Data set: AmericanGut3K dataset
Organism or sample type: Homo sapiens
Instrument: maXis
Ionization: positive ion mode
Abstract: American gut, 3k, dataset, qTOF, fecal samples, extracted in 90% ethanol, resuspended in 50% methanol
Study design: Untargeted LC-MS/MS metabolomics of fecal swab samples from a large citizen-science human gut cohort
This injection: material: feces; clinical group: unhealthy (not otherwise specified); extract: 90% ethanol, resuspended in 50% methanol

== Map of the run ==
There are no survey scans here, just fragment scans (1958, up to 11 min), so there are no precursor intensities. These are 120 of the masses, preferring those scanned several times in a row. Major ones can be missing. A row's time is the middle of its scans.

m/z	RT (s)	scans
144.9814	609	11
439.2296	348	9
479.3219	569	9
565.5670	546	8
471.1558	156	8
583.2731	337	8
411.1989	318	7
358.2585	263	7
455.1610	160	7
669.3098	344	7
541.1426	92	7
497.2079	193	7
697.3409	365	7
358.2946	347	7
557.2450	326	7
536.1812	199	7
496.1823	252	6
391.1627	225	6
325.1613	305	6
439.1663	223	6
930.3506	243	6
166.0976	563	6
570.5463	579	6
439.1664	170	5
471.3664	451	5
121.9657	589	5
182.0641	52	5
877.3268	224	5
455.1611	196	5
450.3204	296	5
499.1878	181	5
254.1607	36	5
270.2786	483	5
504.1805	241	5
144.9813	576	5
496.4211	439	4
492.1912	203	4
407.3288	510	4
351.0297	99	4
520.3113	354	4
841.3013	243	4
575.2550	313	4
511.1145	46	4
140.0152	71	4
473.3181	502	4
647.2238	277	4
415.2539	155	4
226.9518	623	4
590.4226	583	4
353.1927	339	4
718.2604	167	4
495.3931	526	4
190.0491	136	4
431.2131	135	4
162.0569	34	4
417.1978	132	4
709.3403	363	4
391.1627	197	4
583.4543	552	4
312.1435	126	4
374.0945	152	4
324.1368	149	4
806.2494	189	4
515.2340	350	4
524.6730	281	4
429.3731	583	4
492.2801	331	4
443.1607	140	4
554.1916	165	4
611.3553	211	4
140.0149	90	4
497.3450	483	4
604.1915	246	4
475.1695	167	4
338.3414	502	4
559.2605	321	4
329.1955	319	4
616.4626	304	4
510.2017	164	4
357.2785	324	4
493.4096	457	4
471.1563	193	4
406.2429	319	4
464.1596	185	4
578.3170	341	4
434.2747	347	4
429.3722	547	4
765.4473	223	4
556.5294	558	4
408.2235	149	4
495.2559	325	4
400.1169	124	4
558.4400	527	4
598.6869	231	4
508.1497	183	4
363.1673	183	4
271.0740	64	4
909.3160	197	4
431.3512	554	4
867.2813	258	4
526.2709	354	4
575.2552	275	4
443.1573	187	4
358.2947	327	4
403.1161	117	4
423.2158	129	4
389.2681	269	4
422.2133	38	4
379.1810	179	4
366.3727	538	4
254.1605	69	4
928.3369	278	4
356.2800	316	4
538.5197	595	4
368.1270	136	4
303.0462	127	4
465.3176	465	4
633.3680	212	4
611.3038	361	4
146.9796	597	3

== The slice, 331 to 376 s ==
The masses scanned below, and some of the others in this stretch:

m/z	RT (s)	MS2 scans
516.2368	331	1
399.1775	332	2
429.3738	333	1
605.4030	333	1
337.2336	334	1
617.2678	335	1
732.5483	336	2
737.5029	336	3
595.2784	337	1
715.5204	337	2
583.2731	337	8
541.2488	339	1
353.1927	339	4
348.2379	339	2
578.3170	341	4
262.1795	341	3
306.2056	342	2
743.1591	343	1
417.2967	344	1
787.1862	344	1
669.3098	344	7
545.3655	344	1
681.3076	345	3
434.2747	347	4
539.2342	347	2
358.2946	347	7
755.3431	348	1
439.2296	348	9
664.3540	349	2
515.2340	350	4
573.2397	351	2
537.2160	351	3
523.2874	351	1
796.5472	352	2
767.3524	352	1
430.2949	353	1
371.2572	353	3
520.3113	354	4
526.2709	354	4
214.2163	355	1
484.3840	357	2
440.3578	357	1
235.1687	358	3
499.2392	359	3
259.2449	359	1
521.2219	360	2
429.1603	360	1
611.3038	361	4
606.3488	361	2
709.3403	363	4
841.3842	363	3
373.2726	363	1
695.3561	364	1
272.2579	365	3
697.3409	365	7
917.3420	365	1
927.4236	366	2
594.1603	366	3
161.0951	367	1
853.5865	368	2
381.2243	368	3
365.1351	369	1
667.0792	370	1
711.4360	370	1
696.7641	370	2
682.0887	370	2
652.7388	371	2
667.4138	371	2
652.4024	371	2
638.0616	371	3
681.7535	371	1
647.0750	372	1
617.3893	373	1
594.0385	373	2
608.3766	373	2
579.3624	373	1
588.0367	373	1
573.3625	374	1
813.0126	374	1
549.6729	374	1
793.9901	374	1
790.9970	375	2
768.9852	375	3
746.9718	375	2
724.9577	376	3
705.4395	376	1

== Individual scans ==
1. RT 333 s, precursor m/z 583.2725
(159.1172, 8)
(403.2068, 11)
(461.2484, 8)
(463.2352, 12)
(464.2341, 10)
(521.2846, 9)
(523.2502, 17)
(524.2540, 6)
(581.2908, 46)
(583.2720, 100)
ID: Best ion formula, uncertain: C27H44NaO12+.

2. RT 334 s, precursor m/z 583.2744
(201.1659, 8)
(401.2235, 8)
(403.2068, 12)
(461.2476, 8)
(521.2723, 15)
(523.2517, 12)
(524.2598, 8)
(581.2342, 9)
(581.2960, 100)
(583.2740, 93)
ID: Best ion formula, uncertain: C27H44NaO12+. A better scan would help confirm this.

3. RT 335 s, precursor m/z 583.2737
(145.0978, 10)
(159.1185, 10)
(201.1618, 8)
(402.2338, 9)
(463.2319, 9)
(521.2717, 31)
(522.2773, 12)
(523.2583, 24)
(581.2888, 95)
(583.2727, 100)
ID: Best ion formula, uncertain: C29H43O12+. A better scan would help confirm this.

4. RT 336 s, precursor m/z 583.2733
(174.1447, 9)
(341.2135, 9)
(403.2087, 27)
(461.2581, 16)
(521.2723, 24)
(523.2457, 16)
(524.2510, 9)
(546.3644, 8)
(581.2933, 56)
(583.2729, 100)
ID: Best ion formula, uncertain: C27H44NaO12+. A better scan would help confirm this.

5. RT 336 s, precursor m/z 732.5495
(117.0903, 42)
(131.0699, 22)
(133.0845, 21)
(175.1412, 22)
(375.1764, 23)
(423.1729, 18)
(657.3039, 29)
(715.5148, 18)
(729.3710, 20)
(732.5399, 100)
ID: Best ion formula, uncertain: C36H78NO13+. A better scan would help confirm this.

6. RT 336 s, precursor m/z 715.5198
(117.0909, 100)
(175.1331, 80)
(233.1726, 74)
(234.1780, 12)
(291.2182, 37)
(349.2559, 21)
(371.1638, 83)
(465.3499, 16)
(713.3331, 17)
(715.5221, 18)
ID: [M+H]+ of C36H74O13, probably PPG (12), CC(O)COC(C)COC(C)COC(C)COC(C)COC(C)COC(C)COC(C)COC(C)COC(C)COC(C)COC(C)CO.

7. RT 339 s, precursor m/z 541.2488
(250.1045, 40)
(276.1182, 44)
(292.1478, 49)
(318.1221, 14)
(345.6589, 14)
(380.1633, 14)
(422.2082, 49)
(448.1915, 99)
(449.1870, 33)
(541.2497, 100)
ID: Ion C33H34FN2O4+, likely [M+H]+ of C33H33FN2O4; structure open. (p = 1.00). Class: Pyrroles.
Peak formulas, by exact mass:
276.1182: C19H15FN+
292.1478: C20H19FN+
422.2082: C29H28NO2+ loss of C4H6FNO2
541.2497: C33H34FN2O4+ (precursor)

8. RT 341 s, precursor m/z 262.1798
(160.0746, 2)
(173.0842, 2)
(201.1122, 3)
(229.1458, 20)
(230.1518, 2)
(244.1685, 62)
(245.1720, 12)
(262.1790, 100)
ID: Ion C16H24NO2+, likely [M+H]+ of C16H23NO2; structure open. A better scan would help confirm this. (p = 0.80).
Peak formulas, by exact mass:
229.1458: C15H19NO+•
244.1685: C16H22NO+ loss of H2O
262.1790: C16H24NO2+ (precursor)

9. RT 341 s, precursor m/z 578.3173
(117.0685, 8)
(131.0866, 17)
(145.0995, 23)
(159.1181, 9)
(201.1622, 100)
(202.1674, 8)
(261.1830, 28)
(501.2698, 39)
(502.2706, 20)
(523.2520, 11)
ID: Best ion formula, uncertain: C27H48NO12+. A better scan would help confirm this. (p = 0.81).
Peak formulas, by exact mass:
201.1622: C15H21+
261.1830: C17H25O2+
501.2698: C25H41O10+ loss of C2H7NO2

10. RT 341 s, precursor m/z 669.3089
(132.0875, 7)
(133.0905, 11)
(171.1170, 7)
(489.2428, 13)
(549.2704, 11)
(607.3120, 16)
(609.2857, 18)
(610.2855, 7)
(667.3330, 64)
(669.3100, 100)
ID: Best ion formula, uncertain: C31H50NaO14+.

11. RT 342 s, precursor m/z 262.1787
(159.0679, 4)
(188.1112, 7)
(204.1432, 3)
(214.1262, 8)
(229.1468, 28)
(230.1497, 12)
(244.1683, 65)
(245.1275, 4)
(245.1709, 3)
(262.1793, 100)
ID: Ion C16H24NO2+, likely [M+H]+ of C16H23NO2; structure open. A better scan would help confirm this. (p = 0.77).
Peak formulas, by exact mass:
229.1468: C15H19NO+•
244.1683: C16H22NO+ loss of H2O
262.1793: C16H24NO2+ (precursor)

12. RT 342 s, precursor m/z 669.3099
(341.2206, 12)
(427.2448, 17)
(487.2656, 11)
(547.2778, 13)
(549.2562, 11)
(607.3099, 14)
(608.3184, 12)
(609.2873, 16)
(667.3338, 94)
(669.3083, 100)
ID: Best ion formula, uncertain: C31H50NaO14+. A better scan would help confirm this.

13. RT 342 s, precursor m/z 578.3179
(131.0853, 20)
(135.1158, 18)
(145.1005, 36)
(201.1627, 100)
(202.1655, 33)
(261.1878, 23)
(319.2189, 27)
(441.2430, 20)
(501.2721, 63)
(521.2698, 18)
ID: Best ion formula, uncertain: C27H48NO12+. (p = 0.63).
Peak formulas, by exact mass:
131.0853: C10H11+
135.1158: C10H15+
145.1005: C11H13+
201.1627: C15H21+

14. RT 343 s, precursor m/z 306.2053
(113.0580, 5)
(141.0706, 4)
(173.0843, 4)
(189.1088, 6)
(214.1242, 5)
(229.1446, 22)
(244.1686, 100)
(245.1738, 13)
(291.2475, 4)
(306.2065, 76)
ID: Ion C18H28NO3+, likely [M+H]+ of C18H27NO3; structure open. (p = 0.78).
Peak formulas, by exact mass:
229.1446: C15H19NO+•
244.1686: C16H22NO+ loss of C2H6O2
306.2065: C18H28NO3+ (precursor)

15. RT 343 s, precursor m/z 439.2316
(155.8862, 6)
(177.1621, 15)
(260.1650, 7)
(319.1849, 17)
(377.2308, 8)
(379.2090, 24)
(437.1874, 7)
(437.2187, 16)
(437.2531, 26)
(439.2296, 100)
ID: Best ion formula, uncertain: C21H36NaO8+. A better scan would help confirm this.

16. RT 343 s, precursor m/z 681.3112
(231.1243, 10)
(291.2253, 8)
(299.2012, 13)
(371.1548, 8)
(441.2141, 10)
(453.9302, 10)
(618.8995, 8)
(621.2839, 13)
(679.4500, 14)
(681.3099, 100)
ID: Best ion formula, uncertain: C32H50NaO14+. A better scan would help confirm this.

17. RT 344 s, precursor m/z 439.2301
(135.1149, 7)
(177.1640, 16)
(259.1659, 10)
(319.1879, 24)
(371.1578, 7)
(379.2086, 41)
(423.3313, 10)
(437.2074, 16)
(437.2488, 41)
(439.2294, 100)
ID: Best ion formula, uncertain: C21H36NaO8+.

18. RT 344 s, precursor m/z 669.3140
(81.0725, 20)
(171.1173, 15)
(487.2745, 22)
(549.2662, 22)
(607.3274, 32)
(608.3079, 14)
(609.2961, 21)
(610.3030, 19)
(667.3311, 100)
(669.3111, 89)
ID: Best ion formula, uncertain: C31H50NaO14+. A better scan would help confirm this.

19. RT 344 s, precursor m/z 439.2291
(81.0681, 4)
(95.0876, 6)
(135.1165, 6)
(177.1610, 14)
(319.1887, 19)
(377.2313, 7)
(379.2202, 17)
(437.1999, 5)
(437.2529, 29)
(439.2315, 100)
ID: Best ion formula, uncertain: C21H36NaO8+. A better scan would help confirm this.

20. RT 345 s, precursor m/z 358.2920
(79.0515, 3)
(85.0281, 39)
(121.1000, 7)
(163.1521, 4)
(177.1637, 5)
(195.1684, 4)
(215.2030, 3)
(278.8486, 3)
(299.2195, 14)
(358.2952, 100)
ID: Mass differences fit C3H9N to 299.2195. Small ions: 85.0281 C4H5O2+.

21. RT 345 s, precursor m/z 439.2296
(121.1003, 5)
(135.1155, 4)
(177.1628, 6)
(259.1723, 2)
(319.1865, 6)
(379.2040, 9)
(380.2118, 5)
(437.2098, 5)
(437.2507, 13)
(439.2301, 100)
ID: Best ion formula, uncertain: C21H36NaO8+. A better scan would help confirm this.

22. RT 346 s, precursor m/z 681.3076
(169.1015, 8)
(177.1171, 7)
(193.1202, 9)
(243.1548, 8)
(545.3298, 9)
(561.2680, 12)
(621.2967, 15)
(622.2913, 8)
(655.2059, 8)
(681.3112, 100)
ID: Best ion formula, uncertain: C32H50NaO14+. A better scan would help confirm this.

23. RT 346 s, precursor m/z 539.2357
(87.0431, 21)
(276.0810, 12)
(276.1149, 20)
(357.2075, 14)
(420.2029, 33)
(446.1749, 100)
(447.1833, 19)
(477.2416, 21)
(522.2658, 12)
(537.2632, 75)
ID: Small ions: 87.0431 C4H7O2+.

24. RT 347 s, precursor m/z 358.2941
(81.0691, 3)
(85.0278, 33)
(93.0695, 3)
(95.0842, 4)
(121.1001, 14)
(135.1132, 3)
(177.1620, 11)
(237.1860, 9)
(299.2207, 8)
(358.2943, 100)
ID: Best ion formula, uncertain: C20H40NO4+. (p = 0.83). Class: Fatty Acyls.
Peak formulas, by exact mass:
81.0691: C6H9+
85.0278: C4H5O2+
93.0695: C7H9+
121.1001: C9H13+
299.2207: C17H31O4+ loss of C3H9N
358.2943: C20H40NO4+ (precursor)

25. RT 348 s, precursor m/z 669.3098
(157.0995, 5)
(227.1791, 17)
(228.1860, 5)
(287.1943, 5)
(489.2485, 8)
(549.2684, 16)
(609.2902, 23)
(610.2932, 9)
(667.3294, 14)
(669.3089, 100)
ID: Best ion formula, uncertain: C31H50NaO14+. (p = 0.71).
Peak formulas, by exact mass:
227.1791: C17H23+
228.1860: C17H24+•
669.3089: C31H50NaO14+ (precursor)

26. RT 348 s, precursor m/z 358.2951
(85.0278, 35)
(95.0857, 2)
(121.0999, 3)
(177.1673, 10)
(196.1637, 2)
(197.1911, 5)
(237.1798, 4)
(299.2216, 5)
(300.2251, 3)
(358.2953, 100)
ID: Best ion formula, uncertain: C20H40NO4+. (p = 0.86). Class: Fatty Acyls.
Peak formulas, by exact mass:
85.0278: C4H5O2+
95.0857: C7H11+
121.0999: C9H13+
299.2216: C17H31O4+ loss of C3H9N
358.2953: C20H40NO4+ (precursor)

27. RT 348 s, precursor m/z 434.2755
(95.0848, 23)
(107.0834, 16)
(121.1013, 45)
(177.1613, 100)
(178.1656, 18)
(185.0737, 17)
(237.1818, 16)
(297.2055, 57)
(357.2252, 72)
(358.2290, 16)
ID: Ion C21H40NO8+, likely [M+NH4]+ of C21H36O8; structure open. A better scan would help confirm this. (p = 0.92).
Possible structures for C21H36O8 [M+NH4]+ (probability):
[7-acetyloxy-4,4-bis(3-acetyloxypropyl)heptyl] acetate, CC(=O)OCCCC(CCCOC(C)=O)(CCCOC(C)=O)CCCOC(C)=O (0.18)
[(2S,3S,4R)-2,3,4-triacetyloxytridecyl] acetate, CCCCCCCCCC(OC(C)=O)C(OC(C)=O)C(COC(C)=O)OC(C)=O (0.03)
other (0.79)
Peak formulas, by exact mass:
95.0848: C7H11+
121.1013: C9H13+
297.2055: C17H29O4+ loss of C4H11NO4
357.2252: C19H33O6+ loss of C2H7NO2

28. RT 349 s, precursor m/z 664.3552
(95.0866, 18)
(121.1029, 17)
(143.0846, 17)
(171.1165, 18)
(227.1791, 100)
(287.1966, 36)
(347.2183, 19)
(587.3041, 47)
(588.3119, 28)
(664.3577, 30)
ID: Best ion formula, uncertain: C31H54NO14+. This ion alone may not settle the call. (p = 0.77).
Peak formulas, by exact mass:
143.0846: C11H11+
171.1165: C13H15+
227.1791: C17H23+
587.3041: C29H47O12+ loss of C2H7NO2
588.3119: C29H48O12+•
664.3577: C31H54NO14+ (precursor)

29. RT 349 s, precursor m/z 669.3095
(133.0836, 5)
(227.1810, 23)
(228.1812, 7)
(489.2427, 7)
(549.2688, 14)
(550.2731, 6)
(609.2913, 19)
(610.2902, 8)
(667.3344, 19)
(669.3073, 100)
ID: Best ion formula, uncertain: C31H50NaO14+. A better scan would help confirm this.

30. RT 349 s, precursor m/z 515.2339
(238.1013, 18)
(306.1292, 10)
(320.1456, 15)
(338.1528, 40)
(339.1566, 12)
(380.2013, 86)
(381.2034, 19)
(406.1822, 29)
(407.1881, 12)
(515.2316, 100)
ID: Ion C31H32FN2O4+, likely [M+H]+ of C31H31FN2O4; structure open. (p = 0.82).
Possible structures for C31H31FN2O4 [M+H]+ (probability):
CC(C)c1c(C(=O)Nc2ccc(O)cc2)c(-c2ccccc2)c(-c2ccc(F)cc2)n1CCCCC(=O)O (in silico) (0.16)
other (0.84)
Peak formulas, by exact mass:
238.1013: C16H13FN+
306.1292: C20H17FNO+
320.1456: C21H19FNO+ loss of C10H13NO3
406.1822: C25H25FNO3+ loss of C6H7NO
515.2316: C31H32FN2O4+ (precursor)

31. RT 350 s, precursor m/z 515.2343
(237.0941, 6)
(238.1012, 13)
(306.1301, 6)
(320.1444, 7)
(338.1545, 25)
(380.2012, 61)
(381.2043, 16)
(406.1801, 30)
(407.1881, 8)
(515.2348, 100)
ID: Ion C31H32FN2O4+, likely [M+H]+ of C31H31FN2O4; structure open. (p = 0.83).
Possible structures for C31H31FN2O4 [M+H]+ (probability):
CC(C)c1c(C(=O)Nc2ccc(O)cc2)c(-c2ccccc2)c(-c2ccc(F)cc2)n1CCCCC(=O)O (in silico) (0.16)
other (0.84)
Peak formulas, by exact mass:
238.1012: C16H13FN+
306.1301: C20H17FNO+
515.2348: C31H32FN2O4+ (precursor)

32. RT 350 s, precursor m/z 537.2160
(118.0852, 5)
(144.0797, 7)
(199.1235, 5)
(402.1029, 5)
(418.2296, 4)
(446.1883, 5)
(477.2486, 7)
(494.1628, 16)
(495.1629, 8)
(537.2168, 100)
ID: Comes out with scan 30, and together they fit one molecule, C31H31FN2O4, as [M+H]+ there and [M+Na]+ here. That would make the ion C31H31FN2NaO4+.

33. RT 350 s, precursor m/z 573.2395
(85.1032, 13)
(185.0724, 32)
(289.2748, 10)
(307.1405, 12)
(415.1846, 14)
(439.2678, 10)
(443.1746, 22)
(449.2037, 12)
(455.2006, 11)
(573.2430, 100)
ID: Unassigned.

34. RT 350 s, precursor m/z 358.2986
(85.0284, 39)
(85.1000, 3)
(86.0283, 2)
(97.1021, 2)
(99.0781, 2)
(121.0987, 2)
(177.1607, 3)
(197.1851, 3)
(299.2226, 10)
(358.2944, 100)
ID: Small ions: 85.1000 C6H13+, 85.0284 C4H5O2+.

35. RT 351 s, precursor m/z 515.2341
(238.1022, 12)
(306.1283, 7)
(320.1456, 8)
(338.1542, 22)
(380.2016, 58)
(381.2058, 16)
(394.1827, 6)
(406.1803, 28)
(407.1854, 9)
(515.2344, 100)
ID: Ion C31H32FN2O4+, likely [M+H]+ of C31H31FN2O4; structure open. (p = 0.82).
Possible structures for C31H31FN2O4 [M+H]+ (probability):
CC(C)c1c(C(=O)Nc2ccc(O)cc2)c(-c2ccccc2)c(-c2ccc(F)cc2)n1CCCCC(=O)O (in silico) (0.16)
other (0.84)
Peak formulas, by exact mass:
238.1022: C16H13FN+
320.1456: C21H19FNO+ loss of C10H13NO3
515.2344: C31H32FN2O4+ (precursor)

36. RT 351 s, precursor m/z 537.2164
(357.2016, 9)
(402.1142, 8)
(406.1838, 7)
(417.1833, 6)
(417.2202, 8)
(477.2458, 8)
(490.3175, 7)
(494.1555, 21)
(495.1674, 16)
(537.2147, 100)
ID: Comes out with scan 30, and together they fit one molecule, C31H31FN2O4, as [M+H]+ there and [M+Na]+ here. That would make the ion C31H31FN2NaO4+.

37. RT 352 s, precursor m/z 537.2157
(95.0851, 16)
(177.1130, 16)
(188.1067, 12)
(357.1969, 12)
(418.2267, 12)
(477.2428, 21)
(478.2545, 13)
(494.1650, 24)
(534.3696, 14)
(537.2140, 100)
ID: Elutes with scan 30, and the two masses fit one molecule, C31H31FN2O4, as [M+H]+ there and [M+Na]+ here. The ion is then C31H31FN2NaO4+.

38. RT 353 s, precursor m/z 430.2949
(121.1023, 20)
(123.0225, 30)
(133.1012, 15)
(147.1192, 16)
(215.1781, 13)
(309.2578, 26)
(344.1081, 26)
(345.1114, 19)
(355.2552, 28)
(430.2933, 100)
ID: Best ion formula, uncertain: C26H40NO4+.

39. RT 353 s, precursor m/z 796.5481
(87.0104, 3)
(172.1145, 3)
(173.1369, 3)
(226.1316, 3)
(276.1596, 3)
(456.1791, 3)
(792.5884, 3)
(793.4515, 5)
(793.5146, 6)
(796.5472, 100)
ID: Best ion formula, uncertain: C42H80NNaO9P+. This ion alone may not settle the call.

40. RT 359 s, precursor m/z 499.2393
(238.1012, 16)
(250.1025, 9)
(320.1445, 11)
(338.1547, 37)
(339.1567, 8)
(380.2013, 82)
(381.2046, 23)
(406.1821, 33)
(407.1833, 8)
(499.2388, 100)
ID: [M+H]+ of C31H31FN2O3, probably CC(C)c1c(C(=O)Nc2ccccc2)c(-c2ccccc2)c(-c2ccc(F)cc2)n1CCCCC(=O)O. (p = 0.73). Class: Pyrroles.
Possible structures for C31H31FN2O3 [M+H]+ (probability):
CC(C)c1c(C(=O)Nc2ccccc2)c(-c2ccccc2)c(-c2ccc(F)cc2)n1CCCCC(=O)O (0.73)
other (0.27)
Peak formulas, by exact mass:
238.1012: C16H13FN+
250.1025: C17H13FN+
406.1821: C25H25FNO3+ loss of C6H7N
499.2388: C31H32FN2O3+ (precursor)

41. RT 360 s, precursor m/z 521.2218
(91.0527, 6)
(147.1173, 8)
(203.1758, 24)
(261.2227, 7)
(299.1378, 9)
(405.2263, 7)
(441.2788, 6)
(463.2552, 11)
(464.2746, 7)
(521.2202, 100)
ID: Elutes with scan 40, and together they fit one molecule, C31H31FN2O3, as [M+H]+ there and [M+Na]+ here. That would make the ion C31H31FN2NaO3+.

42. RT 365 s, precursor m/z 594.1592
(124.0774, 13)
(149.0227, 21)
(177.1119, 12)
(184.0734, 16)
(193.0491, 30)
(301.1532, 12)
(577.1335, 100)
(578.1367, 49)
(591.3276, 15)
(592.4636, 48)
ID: Mass differences fit NH3 to 577.1335.

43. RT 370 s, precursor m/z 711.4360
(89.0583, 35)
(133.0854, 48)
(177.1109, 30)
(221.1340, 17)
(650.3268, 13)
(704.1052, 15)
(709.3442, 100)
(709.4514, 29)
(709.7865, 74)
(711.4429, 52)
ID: No annotation.

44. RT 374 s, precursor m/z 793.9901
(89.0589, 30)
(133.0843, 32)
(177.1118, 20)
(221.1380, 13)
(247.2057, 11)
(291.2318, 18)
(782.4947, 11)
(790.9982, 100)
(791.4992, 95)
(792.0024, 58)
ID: Small ions: 89.0589 C4H9O2+.

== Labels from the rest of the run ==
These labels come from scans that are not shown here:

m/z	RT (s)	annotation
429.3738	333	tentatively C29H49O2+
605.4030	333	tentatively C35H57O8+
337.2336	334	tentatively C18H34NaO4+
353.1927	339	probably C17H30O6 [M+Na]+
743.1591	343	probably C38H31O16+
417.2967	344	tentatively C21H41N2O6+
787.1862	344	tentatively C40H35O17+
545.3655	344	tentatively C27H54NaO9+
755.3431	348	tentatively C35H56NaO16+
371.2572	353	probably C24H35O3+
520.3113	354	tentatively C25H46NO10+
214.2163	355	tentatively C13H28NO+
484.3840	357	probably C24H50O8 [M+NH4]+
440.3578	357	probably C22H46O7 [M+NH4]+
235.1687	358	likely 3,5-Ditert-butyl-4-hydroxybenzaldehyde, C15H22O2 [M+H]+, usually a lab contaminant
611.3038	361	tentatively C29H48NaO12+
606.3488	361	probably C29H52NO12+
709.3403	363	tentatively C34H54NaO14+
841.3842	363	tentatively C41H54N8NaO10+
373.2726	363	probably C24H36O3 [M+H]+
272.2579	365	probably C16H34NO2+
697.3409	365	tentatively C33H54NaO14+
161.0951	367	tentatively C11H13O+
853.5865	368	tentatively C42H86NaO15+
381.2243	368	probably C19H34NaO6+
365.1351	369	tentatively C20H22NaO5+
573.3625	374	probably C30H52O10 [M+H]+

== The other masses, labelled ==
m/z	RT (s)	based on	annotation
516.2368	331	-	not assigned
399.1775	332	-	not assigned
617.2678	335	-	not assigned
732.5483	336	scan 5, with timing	probably [M+NH4]+ of the molecule that gives 715.5204 (likely PPG (12)), usually a lab contaminant
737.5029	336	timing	probably [M+Na]+ of the molecule that gives 715.5204 (likely PPG (12)), usually a lab contaminant
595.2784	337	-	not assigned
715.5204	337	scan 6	likely PPG (12), C36H74O13 [M+H]+, usually a lab contaminant
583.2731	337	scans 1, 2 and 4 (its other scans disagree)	tentatively C27H44NaO12+
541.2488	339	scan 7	probably C33H33FN2O4 [M+H]+
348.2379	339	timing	probably [M+NH4]+ of the molecule that gives 353.1927 (C17H30O6)
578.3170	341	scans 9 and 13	tentatively C27H48NO12+
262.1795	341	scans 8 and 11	probably C16H23NO2 [M+H]+
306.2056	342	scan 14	probably C18H27NO3 [M+H]+
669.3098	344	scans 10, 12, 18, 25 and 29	tentatively C31H50NaO14+
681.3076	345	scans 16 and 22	tentatively C32H50NaO14+
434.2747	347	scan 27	probably C21H36O8 [M+NH4]+
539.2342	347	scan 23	not assigned
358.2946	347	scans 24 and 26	tentatively C20H40NO4+
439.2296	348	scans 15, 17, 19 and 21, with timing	probably [M+Na]+ of the molecule that gives 434.2747 (C21H36O8)
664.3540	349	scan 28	tentatively C31H54NO14+
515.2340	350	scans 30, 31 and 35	probably C31H31FN2O4 [M+H]+
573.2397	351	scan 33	not assigned
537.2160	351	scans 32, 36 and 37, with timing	probably [M+Na]+ of the molecule that gives 515.2340 (C31H31FN2O4)
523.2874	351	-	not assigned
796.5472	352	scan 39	tentatively C42H80NNaO9P+
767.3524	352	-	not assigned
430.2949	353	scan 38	tentatively C26H40NO4+
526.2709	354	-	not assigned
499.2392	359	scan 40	likely CC(C)c1c(C(=O)Nc2ccccc2)c(-c2ccccc2)c(-c2ccc(F)cc2)n1CCCCC(=O)O, C31H31FN2O3 [M+H]+
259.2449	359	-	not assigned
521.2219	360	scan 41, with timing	probably [M+Na]+ of the molecule that gives 499.2392 (C31H31FN2O3)
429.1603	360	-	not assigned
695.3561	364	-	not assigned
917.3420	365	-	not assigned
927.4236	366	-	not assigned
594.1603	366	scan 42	not assigned
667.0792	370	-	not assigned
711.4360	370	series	probably a PEG-type polymer or detergent, in a series 44.026 Da apart in neutral mass
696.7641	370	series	probably a PEG-type polymer or detergent, in a series 44.026 Da apart in neutral mass
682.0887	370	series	probably a PEG-type polymer or detergent, in a series 44.026 Da apart in neutral mass
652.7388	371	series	probably a PEG-type polymer or detergent, in a series 44.026 Da apart in neutral mass
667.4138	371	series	probably a PEG-type polymer or detergent, in a series 44.026 Da apart in neutral mass
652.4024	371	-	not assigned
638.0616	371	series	probably a PEG-type polymer or detergent, in a series 44.026 Da apart in neutral mass
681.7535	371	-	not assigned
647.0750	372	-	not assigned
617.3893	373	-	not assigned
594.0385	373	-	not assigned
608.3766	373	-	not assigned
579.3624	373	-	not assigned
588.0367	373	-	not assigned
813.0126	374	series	probably a PEG-type polymer or detergent, in a series 44.026 Da apart in neutral mass
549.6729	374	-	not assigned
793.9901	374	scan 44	not assigned
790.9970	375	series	probably a PEG-type polymer or detergent, in a series 44.026 Da apart in neutral mass
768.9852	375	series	probably a PEG-type polymer or detergent, in a series 44.026 Da apart in neutral mass
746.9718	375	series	probably a PEG-type polymer or detergent, in a series 44.026 Da apart in neutral mass
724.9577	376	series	probably a PEG-type polymer or detergent, in a series 44.026 Da apart in neutral mass
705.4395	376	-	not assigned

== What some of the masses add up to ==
- At 337 s, 3 masses probably come from one molecule, likely PPG (12) (C36H74O13), usually a lab contaminant: 715.5204 [M+H]+, 737.5029 [M+Na]+ and 732.5483 [M+NH4]+.
- At 339 s, 2 masses probably come from one molecule, C17H30O6: 353.1927 [M+Na]+ and 348.2379 [M+NH4]+.
- At 347 s, 2 masses probably come from one molecule, C21H36O8: 434.2747 [M+NH4]+ and 439.2296 [M+Na]+.
- At 350 s, 2 masses probably come from one molecule, C31H31FN2O4: 515.2340 [M+H]+ and 537.2160 [M+Na]+.
- At 359 s, 2 masses probably come from one molecule, likely CC(C)c1c(C(=O)Nc2ccccc2)c(-c2ccccc2)c(-c2ccc(F)cc2)n1CCCCC(=O)O (C31H31FN2O3): 499.2392 [M+H]+ and 521.2219 [M+Na]+.